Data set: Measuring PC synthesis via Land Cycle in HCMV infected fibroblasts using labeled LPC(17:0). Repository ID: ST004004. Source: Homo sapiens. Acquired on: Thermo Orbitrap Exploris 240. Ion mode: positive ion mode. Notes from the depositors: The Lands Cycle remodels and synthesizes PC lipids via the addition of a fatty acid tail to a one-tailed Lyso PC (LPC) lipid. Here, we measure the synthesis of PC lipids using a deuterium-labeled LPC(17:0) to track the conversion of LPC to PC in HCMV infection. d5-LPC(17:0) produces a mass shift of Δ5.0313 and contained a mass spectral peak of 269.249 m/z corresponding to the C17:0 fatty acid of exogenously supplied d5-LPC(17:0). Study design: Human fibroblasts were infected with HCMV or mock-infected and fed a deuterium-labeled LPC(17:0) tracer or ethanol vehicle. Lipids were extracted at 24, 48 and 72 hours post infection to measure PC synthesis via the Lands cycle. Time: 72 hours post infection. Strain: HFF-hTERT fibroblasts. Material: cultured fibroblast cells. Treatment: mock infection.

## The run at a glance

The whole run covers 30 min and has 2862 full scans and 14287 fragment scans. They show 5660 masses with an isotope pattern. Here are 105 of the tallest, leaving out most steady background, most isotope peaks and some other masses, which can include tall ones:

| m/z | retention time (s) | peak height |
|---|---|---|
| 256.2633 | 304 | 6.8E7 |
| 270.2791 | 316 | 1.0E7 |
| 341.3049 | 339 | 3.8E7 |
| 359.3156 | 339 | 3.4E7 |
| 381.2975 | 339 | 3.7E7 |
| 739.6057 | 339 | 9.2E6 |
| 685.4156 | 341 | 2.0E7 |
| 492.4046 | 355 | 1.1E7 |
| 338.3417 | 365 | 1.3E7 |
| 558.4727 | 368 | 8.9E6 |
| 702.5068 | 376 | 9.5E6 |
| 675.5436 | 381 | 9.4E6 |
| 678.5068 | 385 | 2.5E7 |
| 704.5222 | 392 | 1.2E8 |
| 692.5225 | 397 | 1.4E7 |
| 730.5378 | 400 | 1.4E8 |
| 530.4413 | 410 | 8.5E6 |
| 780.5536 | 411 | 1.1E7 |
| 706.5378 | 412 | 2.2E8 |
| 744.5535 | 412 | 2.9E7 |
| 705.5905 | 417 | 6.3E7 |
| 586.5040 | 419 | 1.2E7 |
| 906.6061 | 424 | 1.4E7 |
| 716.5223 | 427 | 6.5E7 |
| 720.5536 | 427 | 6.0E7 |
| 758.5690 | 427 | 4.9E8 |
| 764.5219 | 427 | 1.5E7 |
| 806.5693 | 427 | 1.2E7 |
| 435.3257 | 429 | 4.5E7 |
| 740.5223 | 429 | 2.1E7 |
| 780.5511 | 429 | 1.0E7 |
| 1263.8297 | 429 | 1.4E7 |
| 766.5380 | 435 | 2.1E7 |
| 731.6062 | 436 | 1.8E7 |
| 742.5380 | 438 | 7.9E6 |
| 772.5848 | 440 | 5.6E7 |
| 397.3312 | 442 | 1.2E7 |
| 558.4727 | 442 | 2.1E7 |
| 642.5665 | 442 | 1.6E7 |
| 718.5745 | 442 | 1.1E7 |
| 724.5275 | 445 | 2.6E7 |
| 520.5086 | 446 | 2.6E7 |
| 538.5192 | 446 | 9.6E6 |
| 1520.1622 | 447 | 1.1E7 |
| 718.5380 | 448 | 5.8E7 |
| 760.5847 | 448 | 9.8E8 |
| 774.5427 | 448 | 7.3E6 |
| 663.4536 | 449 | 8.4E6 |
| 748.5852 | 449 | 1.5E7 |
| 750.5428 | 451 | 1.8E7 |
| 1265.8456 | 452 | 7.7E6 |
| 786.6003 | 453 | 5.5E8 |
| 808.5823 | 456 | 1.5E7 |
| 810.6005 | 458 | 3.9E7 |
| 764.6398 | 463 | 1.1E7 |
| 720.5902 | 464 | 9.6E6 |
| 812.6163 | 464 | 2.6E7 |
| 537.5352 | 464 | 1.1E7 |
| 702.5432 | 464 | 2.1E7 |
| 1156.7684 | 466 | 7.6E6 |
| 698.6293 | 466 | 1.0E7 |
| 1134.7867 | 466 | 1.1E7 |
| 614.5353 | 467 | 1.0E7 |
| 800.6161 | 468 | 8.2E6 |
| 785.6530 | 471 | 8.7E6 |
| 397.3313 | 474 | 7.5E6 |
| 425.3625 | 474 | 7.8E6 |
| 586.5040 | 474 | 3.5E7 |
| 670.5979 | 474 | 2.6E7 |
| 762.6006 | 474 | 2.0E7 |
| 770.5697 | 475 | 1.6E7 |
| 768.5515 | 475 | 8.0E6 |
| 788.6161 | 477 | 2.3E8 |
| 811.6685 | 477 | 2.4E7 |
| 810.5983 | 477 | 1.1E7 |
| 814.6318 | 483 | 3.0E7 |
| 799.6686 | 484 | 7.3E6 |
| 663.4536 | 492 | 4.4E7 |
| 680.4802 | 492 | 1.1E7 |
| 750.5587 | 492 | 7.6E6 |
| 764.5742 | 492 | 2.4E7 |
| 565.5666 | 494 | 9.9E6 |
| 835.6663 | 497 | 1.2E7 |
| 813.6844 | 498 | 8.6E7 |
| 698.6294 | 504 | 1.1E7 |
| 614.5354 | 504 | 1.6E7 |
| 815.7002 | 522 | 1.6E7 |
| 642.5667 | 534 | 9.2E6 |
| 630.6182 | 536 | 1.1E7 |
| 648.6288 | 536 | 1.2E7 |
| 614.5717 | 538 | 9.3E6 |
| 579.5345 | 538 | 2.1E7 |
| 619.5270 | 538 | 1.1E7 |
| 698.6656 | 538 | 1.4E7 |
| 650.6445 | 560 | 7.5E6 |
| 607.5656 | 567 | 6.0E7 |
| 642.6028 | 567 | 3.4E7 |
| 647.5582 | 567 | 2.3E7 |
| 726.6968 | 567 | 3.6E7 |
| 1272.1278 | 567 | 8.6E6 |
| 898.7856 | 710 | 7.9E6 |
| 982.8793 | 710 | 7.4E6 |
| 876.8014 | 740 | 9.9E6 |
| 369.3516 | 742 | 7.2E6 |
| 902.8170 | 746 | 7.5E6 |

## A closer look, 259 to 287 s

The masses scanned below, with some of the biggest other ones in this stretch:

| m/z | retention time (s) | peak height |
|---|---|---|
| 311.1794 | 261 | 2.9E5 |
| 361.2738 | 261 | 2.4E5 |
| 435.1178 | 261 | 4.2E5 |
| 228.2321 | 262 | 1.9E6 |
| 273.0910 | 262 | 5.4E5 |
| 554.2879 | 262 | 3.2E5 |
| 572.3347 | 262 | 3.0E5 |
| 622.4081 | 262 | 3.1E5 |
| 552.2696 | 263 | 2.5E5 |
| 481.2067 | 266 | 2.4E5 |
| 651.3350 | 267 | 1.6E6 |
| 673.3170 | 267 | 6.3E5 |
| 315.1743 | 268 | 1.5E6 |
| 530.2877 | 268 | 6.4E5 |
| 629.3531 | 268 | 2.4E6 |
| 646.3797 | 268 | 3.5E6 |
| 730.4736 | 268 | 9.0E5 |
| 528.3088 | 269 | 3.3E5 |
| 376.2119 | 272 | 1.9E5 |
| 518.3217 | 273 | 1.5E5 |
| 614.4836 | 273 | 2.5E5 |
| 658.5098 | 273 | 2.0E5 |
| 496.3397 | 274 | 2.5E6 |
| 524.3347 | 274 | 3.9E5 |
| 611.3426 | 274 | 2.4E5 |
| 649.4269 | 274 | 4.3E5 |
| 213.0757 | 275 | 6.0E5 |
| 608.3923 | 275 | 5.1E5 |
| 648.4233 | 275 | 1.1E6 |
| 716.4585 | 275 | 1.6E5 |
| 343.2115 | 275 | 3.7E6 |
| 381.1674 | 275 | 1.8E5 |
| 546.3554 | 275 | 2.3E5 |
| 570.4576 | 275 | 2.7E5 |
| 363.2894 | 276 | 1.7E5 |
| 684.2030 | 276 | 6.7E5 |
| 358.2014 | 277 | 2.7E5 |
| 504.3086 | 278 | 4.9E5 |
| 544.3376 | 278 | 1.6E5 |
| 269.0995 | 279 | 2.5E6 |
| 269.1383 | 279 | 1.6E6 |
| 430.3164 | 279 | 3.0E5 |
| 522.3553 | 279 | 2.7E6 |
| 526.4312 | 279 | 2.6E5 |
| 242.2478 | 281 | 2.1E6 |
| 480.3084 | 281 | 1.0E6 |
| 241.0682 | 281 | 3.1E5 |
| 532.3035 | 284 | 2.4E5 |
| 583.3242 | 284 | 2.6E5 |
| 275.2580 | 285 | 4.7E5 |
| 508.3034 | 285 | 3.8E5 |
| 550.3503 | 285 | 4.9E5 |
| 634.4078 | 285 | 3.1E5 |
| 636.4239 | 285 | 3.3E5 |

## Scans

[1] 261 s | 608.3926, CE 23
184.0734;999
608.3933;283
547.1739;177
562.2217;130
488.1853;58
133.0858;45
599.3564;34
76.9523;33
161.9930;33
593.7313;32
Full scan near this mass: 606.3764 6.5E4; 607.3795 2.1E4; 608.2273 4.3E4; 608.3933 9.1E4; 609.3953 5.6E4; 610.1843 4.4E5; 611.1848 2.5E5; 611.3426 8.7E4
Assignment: Probably PC 22:1;O, C30H58NO9P, as [M+H]+.
Peak assignments:
m/z 133.0858 C6H13O3+
m/z 184.0734 C5H15NO4P+
m/z 608.3933 precursor

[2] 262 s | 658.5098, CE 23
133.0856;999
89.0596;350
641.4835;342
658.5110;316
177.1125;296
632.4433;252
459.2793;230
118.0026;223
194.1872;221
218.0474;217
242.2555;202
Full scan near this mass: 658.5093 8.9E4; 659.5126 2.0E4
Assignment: Tentative composition C33H72NO11+.
Peak assignments:
m/z 89.0596 C4H9O2+
m/z 133.0856 C6H13O3+
m/z 177.1125 C8H17O4+
m/z 459.2793 C20H43O11+
m/z 641.4835 C33H69O11+
m/z 658.5110 precursor
Chance of each structure for C33H68O11 [M+NH4]+:
0.18 C13-Alcohol-10-ethoxylate, CCCCCCCCCCCCCOCCOCCOCCOCCOCCOCCOCCOCCOCCOCCO
0.06 CCCCCCCCCCCC(C)OCCOCCOCCOCCOCCOCCOCCOCCOCCOCCO
0.76 none of these

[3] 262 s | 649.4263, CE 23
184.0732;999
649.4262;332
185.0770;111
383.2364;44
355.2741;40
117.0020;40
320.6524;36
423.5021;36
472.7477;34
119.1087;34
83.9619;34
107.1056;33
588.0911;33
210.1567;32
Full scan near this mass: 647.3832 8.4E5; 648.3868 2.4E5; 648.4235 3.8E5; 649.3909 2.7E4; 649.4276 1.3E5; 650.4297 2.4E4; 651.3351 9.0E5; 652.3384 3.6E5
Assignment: Probably PS 27:0, C33H64NO10P, as [M+H-H2O]+. What was isolated is the M+1 isotope of that ion.

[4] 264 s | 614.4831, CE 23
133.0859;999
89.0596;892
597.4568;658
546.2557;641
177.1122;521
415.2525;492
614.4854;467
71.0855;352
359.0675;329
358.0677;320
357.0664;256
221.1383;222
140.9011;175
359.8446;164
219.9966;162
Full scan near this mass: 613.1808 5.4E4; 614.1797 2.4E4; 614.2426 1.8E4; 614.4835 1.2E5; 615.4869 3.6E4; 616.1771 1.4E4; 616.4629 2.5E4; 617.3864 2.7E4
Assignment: Tentative composition C31H68NO10+.
Peak assignments:
m/z 71.0855 C5H11+
m/z 89.0596 C4H9O2+
m/z 133.0859 C6H13O3+
m/z 177.1122 C8H17O4+
m/z 221.1383 C10H21O5+
m/z 415.2525 C18H39O10+
m/z 597.4568 C31H65O10+
m/z 614.4854 precursor
Chance of each structure for C31H64O10 [M+NH4]+:
0.16 CCCCCCCCCCCCCOCCOCCOCCOCCOCCOCCOCCOCCOCCO
0.84 none of these

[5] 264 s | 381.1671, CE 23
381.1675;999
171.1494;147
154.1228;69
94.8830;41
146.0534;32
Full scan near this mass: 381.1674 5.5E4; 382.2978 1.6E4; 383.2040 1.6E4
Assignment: Tentative composition C21H26NaO5+. This ion alone may not settle the call.

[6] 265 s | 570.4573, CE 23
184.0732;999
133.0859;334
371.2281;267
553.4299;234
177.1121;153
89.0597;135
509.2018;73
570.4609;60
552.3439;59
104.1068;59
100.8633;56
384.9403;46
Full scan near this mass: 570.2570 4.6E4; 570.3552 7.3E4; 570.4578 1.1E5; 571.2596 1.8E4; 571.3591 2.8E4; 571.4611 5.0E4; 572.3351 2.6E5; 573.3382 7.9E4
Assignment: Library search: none. No confident formula. The spectrum may be mixed.

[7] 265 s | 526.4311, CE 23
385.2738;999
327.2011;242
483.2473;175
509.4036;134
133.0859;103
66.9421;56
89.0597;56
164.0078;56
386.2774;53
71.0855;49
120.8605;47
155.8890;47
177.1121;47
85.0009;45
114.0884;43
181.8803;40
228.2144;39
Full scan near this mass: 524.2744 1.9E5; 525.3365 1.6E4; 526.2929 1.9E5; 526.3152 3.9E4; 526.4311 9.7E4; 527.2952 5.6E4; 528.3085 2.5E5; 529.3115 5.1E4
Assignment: Tentative composition C27H60NO8+. Much of the strong signal is not assigned to this ion. The spectrum may be mixed.

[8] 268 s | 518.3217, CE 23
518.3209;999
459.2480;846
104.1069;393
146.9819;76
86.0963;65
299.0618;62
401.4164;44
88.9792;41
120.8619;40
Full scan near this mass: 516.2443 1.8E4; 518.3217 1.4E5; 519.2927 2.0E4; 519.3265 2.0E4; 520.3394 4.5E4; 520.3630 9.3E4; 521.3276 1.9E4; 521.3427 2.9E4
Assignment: Probably LPC 16:0, C24H50NO7P, as [M+Na]+.
Peak assignments:
m/z 86.0963 C5H12N+
m/z 104.1069 C5H14NO+
m/z 146.9819 C2H5NaO4P+
m/z 459.2480 C21H41NaO7P+
m/z 518.3209 precursor

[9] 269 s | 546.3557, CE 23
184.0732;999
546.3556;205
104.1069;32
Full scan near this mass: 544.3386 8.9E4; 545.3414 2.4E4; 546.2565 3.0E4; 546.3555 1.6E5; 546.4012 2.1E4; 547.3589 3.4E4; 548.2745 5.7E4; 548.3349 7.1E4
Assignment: lysophosphatidylcholine; LPC 20:3; C28H52NO7P; [M+H]+. The chain is known only by its carbons and double bonds.
Peak assignments:
m/z 184.0732 C5H15NO4P+
m/z 546.3556 precursor

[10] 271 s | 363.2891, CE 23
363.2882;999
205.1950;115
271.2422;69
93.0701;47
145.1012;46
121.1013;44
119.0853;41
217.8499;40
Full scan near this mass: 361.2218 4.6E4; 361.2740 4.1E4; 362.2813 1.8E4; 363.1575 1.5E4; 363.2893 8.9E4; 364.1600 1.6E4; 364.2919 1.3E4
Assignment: Tentative composition C23H39O3+. This scan alone may not settle the call.
Peak assignments:
m/z 93.0701 C7H9+
m/z 119.0853 C9H11+
m/z 121.1013 C9H13+
m/z 145.1012 C11H13+
m/z 205.1950 C15H25+
m/z 271.2422 C20H31+
m/z 363.2882 precursor

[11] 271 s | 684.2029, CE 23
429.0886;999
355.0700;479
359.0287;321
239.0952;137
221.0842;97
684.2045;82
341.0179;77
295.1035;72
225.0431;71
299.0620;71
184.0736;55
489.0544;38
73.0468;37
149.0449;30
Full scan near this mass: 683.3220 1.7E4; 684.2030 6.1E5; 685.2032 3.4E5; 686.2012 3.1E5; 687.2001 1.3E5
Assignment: Reads as siloxane background ion.

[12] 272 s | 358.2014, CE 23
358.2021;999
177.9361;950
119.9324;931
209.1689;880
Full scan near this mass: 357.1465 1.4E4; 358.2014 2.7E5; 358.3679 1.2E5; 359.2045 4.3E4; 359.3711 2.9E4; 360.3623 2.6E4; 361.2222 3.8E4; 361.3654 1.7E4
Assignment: Tentative composition C21H28NO4+. This scan alone may not settle the call.

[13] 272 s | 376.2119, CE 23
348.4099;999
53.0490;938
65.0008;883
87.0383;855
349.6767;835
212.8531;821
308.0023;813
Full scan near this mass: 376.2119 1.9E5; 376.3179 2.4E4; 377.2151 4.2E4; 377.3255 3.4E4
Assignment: Tentative composition C21H30NO5+. This scan alone may not settle the call. Much of the strong signal is not assigned to this ion.

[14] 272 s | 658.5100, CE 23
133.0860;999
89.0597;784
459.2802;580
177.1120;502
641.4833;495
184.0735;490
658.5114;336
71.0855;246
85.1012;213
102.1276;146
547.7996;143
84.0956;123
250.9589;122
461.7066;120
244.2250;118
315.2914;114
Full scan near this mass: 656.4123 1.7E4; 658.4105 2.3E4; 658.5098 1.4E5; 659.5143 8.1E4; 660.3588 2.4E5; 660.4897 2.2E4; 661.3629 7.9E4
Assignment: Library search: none. No confident formula. Neutral losses: NH3 to 641.4833.

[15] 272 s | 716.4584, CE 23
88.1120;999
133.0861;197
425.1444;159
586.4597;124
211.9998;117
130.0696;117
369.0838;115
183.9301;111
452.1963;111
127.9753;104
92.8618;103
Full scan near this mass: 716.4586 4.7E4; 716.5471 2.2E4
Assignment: Tentative composition C37H66NO12+. This scan alone may not settle the call.
Peak assignments:
m/z 88.1120 C5H14N+
m/z 133.0861 C6H13O3+

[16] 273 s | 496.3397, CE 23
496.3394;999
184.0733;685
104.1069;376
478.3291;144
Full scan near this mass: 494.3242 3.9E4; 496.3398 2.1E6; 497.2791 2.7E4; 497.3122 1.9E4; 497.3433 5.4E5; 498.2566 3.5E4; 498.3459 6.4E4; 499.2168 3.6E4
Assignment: Elutes with scan 8, and together they fit one molecule, C24H50NO7P, as [M+Na]+ there and [M+H]+ here. So this ion is probably C24H51NO7P+.
Peak assignments:
m/z 104.1069 C5H14NO+
m/z 184.0733 C5H15NO4P+
m/z 478.3291 C24H49NO6P+
m/z 496.3394 precursor

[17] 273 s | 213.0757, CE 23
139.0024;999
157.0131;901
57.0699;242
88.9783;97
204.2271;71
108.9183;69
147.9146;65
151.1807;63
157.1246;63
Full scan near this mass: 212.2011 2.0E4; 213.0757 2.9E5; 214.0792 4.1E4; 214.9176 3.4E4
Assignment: C10H13O5+; most likely C10H12O5 as [M+H]+. No structure assigned. Class: Furans.
Peak assignments:
m/z 57.0699 C4H9+
m/z 157.0131 C6H5O5+
Chance of each structure for C10H12O5 [M+H]+:
0.08 2-butoxycarbonylfuran-3-carboxylic acid, CCCCOC(=O)c1occc1C(=O)O
0.03 3-butoxycarbonylfuran-2-carboxylic acid, CCCCOC(=O)c1ccoc1C(=O)O
0.89 none of these

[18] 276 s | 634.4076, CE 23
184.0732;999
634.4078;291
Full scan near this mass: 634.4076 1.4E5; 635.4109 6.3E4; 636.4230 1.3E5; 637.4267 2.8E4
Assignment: C32H61NO9P+; most likely C32H62NO10P as [M+H-H2O]+. No structure assigned. Class: Glycerophospholipids.
Peak assignments:
m/z 184.0732 C5H15NO4P+
m/z 634.4078 precursor

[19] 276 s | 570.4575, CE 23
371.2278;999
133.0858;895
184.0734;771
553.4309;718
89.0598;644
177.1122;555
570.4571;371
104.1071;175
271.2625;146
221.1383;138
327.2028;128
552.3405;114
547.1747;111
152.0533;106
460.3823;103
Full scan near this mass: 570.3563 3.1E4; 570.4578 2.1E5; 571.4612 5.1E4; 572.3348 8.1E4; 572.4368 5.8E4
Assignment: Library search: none. No confident formula. Neutral losses: NH3 to 553.4309.

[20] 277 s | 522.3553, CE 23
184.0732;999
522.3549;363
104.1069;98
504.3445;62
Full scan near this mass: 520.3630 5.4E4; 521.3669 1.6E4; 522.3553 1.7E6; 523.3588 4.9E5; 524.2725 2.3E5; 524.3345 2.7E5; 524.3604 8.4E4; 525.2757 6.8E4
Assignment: Composition C26H53NO7P+; not identified further. Class: Glycerophospholipids.
Peak assignments:
m/z 104.1069 C5H14NO+
m/z 184.0732 C5H15NO4P+
m/z 504.3445 C26H51NO6P+
m/z 522.3549 precursor

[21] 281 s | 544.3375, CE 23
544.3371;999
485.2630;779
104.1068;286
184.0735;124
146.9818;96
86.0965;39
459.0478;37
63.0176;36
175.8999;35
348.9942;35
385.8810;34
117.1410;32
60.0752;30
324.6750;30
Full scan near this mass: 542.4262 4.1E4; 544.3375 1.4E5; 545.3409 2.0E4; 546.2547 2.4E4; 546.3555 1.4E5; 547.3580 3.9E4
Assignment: C26H52NNaO7P+; most likely C26H52NO7P as [M+Na]+. No structure assigned. Class: Glycerophospholipids.
Peak assignments:
m/z 86.0965 C5H12N+
m/z 104.1068 C5H14NO+
m/z 146.9818 C2H5NaO4P+
m/z 485.2630 C23H43NaO7P+
m/z 544.3371 precursor

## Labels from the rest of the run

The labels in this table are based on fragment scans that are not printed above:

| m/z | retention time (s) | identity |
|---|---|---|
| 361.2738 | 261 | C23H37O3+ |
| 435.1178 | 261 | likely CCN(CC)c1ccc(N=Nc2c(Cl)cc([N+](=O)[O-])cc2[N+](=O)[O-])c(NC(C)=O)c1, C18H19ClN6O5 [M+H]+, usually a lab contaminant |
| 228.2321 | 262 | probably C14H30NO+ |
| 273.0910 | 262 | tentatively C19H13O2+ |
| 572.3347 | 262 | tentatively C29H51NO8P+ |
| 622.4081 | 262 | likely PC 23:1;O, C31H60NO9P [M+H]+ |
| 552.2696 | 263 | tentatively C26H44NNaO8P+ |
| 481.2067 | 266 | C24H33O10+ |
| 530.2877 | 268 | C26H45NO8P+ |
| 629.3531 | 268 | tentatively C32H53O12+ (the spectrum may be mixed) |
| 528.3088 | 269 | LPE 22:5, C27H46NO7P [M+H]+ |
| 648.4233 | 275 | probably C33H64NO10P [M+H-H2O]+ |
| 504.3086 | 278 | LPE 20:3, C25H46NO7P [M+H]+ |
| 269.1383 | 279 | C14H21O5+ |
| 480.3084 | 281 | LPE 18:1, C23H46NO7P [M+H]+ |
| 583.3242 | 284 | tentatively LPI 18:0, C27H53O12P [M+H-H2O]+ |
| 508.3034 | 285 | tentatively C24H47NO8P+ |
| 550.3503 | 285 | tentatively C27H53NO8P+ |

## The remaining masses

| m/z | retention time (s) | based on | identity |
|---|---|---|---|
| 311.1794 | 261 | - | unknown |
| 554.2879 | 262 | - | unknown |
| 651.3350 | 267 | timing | probably [M+Na]+ of the molecule that gives 629.3531 (tentatively C32H52O12) |
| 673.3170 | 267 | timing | probably [M+2Na-H]+ of the molecule that gives 629.3531 (tentatively C32H52O12) |
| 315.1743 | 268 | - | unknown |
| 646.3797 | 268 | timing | probably [M+NH4]+ of the molecule that gives 629.3531 (tentatively C32H52O12) |
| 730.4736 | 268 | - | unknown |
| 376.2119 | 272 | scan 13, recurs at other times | tentatively C21H30NO5+ (the spectrum may be mixed) (perhaps background, or a peak's tail) |
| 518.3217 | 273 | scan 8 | likely LPC 16:0, C24H50NO7P [M+Na]+ |
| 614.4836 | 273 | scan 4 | tentatively C31H68NO10+ |
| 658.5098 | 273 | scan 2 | tentatively C33H72NO11+ |
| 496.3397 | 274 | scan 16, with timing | probably [M+H]+ of the molecule that gives 518.3217 (likely LPC 16:0) |
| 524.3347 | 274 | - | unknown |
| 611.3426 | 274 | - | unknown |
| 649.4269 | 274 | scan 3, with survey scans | probably an isotope peak of 648.4233 |
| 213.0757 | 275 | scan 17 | probably C10H12O5 [M+H]+ |
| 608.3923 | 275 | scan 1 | likely PC 22:1;O, C30H58NO9P [M+H]+ |
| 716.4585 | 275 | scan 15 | tentatively C37H66NO12+ |
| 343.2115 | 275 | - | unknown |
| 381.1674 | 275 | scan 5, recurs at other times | tentatively C21H26NaO5+ (perhaps background, or a peak's tail) |
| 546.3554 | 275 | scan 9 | LPC 20:3, C28H52NO7P [M+H]+ |
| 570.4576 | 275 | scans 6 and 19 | unknown |
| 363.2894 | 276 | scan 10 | tentatively C23H39O3+ |
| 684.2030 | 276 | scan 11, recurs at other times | probably a siloxane background ion (perhaps background, or a peak's tail) |
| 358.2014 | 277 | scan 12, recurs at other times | tentatively C21H28NO4+ (perhaps background, or a peak's tail) |
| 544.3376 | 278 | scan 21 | probably C26H52NO7P [M+Na]+ |
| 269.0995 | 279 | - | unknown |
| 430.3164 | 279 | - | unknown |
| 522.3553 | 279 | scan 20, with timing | probably [M+H]+ of the molecule that gives 544.3376 (C26H52NO7P) |
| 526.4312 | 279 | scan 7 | tentatively C27H60NO8+ (the spectrum may be mixed) |
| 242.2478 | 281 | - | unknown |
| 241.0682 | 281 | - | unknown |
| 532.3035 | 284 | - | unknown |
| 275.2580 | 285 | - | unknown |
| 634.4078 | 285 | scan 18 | probably C32H62NO10P [M+H-H2O]+ |
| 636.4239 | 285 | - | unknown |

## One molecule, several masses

- At 268 s, 4 masses probably come from one molecule, C32H52O12: 629.3531 [M+H]+, 651.3350 [M+Na]+, 646.3797 [M+NH4]+ and 673.3170 [M+2Na-H]+.
- At 273 s, 2 masses probably come from one molecule, likely LPC 16:0 (C24H50NO7P): 518.3217 [M+Na]+ and 496.3397 [M+H]+.
- At 278 s, 2 masses probably come from one molecule, C26H52NO7P: 544.3376 [M+Na]+ and 522.3553 [M+H]+.